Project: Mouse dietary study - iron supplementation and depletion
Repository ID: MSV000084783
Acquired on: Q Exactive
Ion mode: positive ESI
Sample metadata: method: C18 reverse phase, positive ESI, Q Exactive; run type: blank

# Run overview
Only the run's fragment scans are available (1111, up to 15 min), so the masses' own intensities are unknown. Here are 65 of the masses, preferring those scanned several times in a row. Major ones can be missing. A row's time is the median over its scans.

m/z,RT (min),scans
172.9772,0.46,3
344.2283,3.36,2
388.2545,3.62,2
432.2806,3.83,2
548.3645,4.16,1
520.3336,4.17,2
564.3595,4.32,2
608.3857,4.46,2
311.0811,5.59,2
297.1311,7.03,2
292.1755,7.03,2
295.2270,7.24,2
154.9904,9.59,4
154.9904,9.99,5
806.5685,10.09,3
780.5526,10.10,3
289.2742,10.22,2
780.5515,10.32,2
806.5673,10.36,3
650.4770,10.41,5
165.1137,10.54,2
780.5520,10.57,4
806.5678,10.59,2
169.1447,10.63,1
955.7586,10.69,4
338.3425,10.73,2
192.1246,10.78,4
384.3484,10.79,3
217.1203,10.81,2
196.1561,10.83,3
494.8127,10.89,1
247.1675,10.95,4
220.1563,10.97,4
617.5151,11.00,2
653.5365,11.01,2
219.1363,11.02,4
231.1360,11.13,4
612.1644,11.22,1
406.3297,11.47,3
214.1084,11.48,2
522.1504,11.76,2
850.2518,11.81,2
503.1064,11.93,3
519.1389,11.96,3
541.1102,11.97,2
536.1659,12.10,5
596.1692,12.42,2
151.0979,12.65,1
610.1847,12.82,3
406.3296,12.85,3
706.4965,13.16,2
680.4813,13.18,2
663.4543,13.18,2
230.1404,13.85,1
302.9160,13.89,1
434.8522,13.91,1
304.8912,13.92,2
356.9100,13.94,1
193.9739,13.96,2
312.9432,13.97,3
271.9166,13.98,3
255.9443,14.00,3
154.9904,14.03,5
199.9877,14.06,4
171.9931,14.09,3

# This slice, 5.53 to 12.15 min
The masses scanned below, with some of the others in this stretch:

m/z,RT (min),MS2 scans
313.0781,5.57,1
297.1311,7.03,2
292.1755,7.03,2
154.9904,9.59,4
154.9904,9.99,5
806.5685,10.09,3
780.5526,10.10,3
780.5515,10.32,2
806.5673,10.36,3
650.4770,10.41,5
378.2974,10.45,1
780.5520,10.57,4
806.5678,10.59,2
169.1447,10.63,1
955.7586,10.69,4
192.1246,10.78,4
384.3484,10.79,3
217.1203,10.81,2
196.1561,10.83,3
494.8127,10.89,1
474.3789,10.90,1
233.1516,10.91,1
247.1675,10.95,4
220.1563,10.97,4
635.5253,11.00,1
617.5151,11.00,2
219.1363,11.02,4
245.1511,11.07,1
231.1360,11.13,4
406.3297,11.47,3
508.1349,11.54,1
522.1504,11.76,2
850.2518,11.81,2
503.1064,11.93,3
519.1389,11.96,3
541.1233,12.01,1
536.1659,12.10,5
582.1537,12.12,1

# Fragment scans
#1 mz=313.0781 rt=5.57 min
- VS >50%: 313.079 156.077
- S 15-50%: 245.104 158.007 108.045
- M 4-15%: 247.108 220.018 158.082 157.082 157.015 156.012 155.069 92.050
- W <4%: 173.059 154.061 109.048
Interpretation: [M+H]+ of C12H14N4O4S; best candidate, uncertain: Sulfadimethoxine, COc1cc(NS(=O)(=O)c2ccc(N)cc2)nc(OC)n1. What was isolated is the M+2 isotope of that ion. Confidence 0.57.

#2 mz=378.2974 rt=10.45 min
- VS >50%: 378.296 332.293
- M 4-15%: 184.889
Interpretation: Ion formula probably C21H41NNaO3+. This ion alone may not settle the call. Confidence 0.74.
Annotated peaks: 378.296 C21H41NNaO3+ (precursor); 332.293 C20H39NNaO+ (CH2O2 lost)

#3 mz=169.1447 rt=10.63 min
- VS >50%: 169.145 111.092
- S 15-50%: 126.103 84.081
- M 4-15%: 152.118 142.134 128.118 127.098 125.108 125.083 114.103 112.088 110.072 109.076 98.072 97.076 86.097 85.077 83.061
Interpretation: The ion is C8H17N4+. Confidence 0.99.
Annotated peaks: 169.145 C8H17N4+ (precursor); 152.118 C8H14N3+ (NH3 lost); 142.134 C7H16N3+ (HCN lost); 128.118 C6H14N3+ (C2H3N lost); 127.098 C5H11N4+ (C3H6 lost); 126.103 C6H12N3+ (C2H5N lost); 125.108 C7H13N2+ (CH4N2 lost); 125.083 C5H9N4+ (C3H8 lost); 114.103 C5H12N3+ (C3H5N lost); 112.088 C5H10N3+ (C3H7N lost); 111.092 C6H11N2+ (C2H6N2 lost); 110.072 C5H8N3+ (C3H9N lost); 109.076 C6H9N2+ (C2H8N2 lost); 98.072 C4H8N3+ (C4H9N lost); 97.076 C5H9N2+ (C3H8N2 lost); 86.097 C5H12N+ (C3H5N3 lost); 85.077 C4H9N2+ (C4H8N2 lost); 84.081 C5H10N+ (C3H7N3 lost); 83.061 C4H7N2+ (C4H10N2 lost)

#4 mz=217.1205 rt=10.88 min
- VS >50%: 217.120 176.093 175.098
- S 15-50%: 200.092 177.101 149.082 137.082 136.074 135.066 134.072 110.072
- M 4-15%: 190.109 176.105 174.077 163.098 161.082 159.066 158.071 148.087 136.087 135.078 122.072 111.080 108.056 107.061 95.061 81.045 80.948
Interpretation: Ion formula probably C10H13N6+. Confidence 0.74.
Annotated peaks: 217.120 C10H13N6+ (precursor); 190.109 C9H12N5+ (HCN lost); 175.098 C9H11N4+ (CH2N2 lost); 161.082 C8H9N4+ (C2H4N2 lost); 158.071 C9H8N3+ (CH5N3 lost); 149.082 C7H9N4+ (C3H4N2 lost); 148.087 C8H10N3+ (C2H3N3 lost); 137.082 C6H9N4+ (C4H4N2 lost); 136.087 C7H10N3+ (C3H3N3 lost); 136.074 C6H8N4+•; 135.066 C6H7N4+ (C4H6N2 lost); 134.072 C7H8N3+ (C3H5N3 lost); 122.072 C6H8N3+ (C4H5N3 lost); 110.072 C5H8N3+; 108.056 C5H6N3+; 107.061 C6H7N2+; 95.061 C5H7N2+; 81.045 C4H5N2+

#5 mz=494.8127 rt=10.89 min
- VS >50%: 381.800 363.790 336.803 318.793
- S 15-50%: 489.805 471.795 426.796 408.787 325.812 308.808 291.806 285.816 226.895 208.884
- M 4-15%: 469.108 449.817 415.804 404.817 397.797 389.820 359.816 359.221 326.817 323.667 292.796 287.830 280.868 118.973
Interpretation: Likely inorganic or metal-containing ion. Confidence 0.80.

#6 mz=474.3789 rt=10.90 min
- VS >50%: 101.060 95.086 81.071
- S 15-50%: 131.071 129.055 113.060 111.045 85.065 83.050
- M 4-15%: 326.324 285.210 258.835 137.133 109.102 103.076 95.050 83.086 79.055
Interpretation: Formula only (level 4): ion C26H52NO6+; adduct uncertain.
Annotated peaks: 137.133 C10H17+; 131.071 C6H11O3+; 129.055 C6H9O3+; 113.060 C6H9O2+; 111.045 C6H7O2+; 109.102 C8H13+; 103.076 C5H11O2+; 101.060 C5H9O2+; 95.086 C7H11+; 95.050 C6H7O+; 85.065 C5H9O+; 83.086 C6H11+; 83.050 C5H7O+; 81.071 C6H9+; 79.055 C6H7+

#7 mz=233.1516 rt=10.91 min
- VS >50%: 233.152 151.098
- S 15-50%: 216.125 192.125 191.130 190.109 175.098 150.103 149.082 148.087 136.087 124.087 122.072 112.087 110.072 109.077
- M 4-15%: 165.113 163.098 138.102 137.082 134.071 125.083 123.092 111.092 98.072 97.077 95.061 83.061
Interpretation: The ion is C11H17N6+. This ion alone may not settle the call. Confidence 0.98.
Annotated peaks: 233.152 C11H17N6+ (precursor); 216.125 C11H14N5+ (NH3 lost); 192.125 C9H14N5+ (C2H3N lost); 191.130 C10H15N4+ (CH2N2 lost); 190.109 C9H12N5+ (C2H5N lost); 175.098 C9H11N4+ (C2H6N2 lost); 165.113 C8H13N4+ (C3H4N2 lost); 163.098 C8H11N4+ (C3H6N2 lost); 151.098 C7H11N4+ (C4H6N2 lost); 150.103 C8H12N3+ (C3H5N3 lost); 149.082 C7H9N4+ (C4H8N2 lost); 148.087 C8H10N3+ (C3H7N3 lost); 138.102 C7H12N3+ (C4H5N3 lost); 137.082 C6H9N4+ (C5H8N2 lost); 136.087 C7H10N3+ (C4H7N3 lost); 134.071 C7H8N3+ (C4H9N3 lost); 125.083 C5H9N4+; 124.087 C6H10N3+; 123.092 C7H11N2+; 122.072 C6H8N3+; 112.087 C5H10N3+; 111.092 C6H11N2+; 110.072 C5H8N3+; 109.077 C6H9N2+; 98.072 C4H8N3+; 97.077 C5H9N2+; 95.061 C5H7N2+; 83.061 C4H7N2+

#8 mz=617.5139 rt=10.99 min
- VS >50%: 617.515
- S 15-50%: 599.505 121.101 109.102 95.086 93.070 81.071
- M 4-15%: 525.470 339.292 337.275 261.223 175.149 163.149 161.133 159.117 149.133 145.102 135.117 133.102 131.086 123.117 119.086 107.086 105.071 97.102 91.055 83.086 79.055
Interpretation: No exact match. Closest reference: DG 36:6 ([M+H]+ 613.4827), shifted by +4.0313 (+H4). Ion C39H69O5+, neutral C39H68O5. The scaffold is a hypothesis.
Annotated peaks: 617.515 C39H69O5+ (precursor); 339.292 C21H39O3+; 261.223 C18H29O+; 175.149 C13H19+; 163.149 C12H19+; 161.133 C12H17+; 159.117 C12H15+; 149.133 C11H17+; 145.102 C11H13+; 135.117 C10H15+; 133.102 C10H13+; 131.086 C10H11+; 123.117 C9H15+; 121.101 C9H13+; 119.086 C9H11+; 109.102 C8H13+; 107.086 C8H11+; 105.071 C8H9+; 97.102 C7H13+; 95.086 C7H11+; 93.070 C7H9+; 91.055 C7H7+; 83.086 C6H11+; 81.071 C6H9+; 79.055 C6H7+

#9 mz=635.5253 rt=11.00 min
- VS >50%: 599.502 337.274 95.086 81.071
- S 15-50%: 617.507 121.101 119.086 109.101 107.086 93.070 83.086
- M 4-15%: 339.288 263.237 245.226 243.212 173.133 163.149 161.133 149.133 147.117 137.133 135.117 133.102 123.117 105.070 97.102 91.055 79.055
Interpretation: C39H71O6+; most likely C39H70O6 as [M+H]+. No structure assigned. Confidence 0.96. Likely class: Fatty Acyls.
Annotated peaks: 263.237 C18H31O+; 243.212 C18H27+; 173.133 C13H17+; 163.149 C12H19+; 161.133 C12H17+; 149.133 C11H17+; 147.117 C11H15+; 137.133 C10H17+; 135.117 C10H15+; 133.102 C10H13+; 123.117 C9H15+; 121.101 C9H13+; 119.086 C9H11+; 109.101 C8H13+; 107.086 C8H11+; 105.070 C8H9+; 97.102 C7H13+; 95.086 C7H11+; 93.070 C7H9+; 91.055 C7H7+; 83.086 C6H11+; 81.071 C6H9+; 79.055 C6H7+

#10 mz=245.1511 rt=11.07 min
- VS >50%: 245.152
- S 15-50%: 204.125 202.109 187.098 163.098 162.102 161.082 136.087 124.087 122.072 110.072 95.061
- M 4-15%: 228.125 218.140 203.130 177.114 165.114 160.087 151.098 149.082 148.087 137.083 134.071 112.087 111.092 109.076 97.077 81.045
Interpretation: The ion is C12H17N6+. This ion alone may not settle the call. Confidence 0.98.
Annotated peaks: 245.152 C12H17N6+ (precursor); 228.125 C12H14N5+ (NH3 lost); 218.140 C11H16N5+ (HCN lost); 204.125 C10H14N5+ (C2H3N lost); 203.130 C11H15N4+ (CH2N2 lost); 187.098 C10H11N4+ (C2H6N2 lost); 165.114 C8H13N4+ (C4H4N2 lost); 163.098 C8H11N4+ (C4H6N2 lost); 162.102 C9H12N3+ (C3H5N3 lost); 161.082 C8H9N4+ (C4H8N2 lost); 160.087 C9H10N3+ (C3H7N3 lost); 151.098 C7H11N4+ (C5H6N2 lost); 149.082 C7H9N4+ (C5H8N2 lost); 148.087 C8H10N3+ (C4H7N3 lost); 137.083 C6H9N4+; 136.087 C7H10N3+; 134.071 C7H8N3+; 124.087 C6H10N3+; 122.072 C6H8N3+; 112.087 C5H10N3+; 111.092 C6H11N2+; 110.072 C5H8N3+; 109.076 C6H9N2+; 97.077 C5H9N2+; 95.061 C5H7N2+; 81.045 C4H5N2+

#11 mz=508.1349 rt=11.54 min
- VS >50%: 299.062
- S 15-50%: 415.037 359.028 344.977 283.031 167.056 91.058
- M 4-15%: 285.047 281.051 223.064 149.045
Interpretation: Likely siloxane background ion. Confidence 0.95.

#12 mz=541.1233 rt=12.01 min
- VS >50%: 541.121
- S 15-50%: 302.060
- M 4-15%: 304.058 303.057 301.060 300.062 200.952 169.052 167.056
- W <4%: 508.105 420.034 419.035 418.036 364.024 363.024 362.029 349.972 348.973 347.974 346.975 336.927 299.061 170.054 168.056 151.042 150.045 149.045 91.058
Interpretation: Low-mass fragments fit 169.052 C9H5N4+.

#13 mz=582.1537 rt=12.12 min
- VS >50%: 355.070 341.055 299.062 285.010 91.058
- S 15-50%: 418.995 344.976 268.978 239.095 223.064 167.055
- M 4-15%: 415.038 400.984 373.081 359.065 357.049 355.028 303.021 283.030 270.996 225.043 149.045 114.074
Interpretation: Likely siloxane background ion. Confidence 0.95.

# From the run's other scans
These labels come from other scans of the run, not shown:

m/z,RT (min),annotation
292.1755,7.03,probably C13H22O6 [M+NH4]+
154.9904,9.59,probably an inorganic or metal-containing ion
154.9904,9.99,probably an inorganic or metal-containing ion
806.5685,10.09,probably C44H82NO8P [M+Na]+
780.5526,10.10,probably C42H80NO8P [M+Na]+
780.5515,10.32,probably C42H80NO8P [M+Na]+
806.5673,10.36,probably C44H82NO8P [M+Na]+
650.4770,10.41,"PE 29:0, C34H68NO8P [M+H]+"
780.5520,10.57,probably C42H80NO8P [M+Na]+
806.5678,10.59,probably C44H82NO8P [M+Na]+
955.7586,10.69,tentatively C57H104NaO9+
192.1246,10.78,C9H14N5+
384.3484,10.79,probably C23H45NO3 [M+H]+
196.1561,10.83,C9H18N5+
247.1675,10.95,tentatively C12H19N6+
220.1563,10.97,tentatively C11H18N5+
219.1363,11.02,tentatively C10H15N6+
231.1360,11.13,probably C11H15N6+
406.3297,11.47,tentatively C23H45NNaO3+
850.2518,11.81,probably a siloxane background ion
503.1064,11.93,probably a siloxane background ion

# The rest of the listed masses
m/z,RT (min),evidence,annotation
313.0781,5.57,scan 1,perhaps an isotope peak of C12H15N4O4S+
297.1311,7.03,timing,probably [M+Na]+ of the molecule that gives 292.1755 (C13H22O6)
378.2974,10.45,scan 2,tentatively C21H41NNaO3+
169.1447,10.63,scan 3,C8H17N4+
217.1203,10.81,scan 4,tentatively C10H13N6+
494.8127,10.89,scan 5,probably an inorganic or metal-containing ion
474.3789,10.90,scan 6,C26H52NO6+
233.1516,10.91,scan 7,probably C11H17N6+
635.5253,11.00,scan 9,probably C39H70O6 [M+H]+
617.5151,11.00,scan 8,probably C39H68O5 [M+H]+
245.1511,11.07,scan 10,probably C12H17N6+
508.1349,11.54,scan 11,probably a siloxane background ion
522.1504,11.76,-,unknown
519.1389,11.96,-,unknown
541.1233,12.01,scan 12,unknown
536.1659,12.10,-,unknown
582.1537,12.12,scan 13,probably a siloxane background ion

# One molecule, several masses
- At 7.03 min, 2 masses probably come from one molecule, C13H22O6: 292.1755 [M+NH4]+ and 297.1311 [M+Na]+.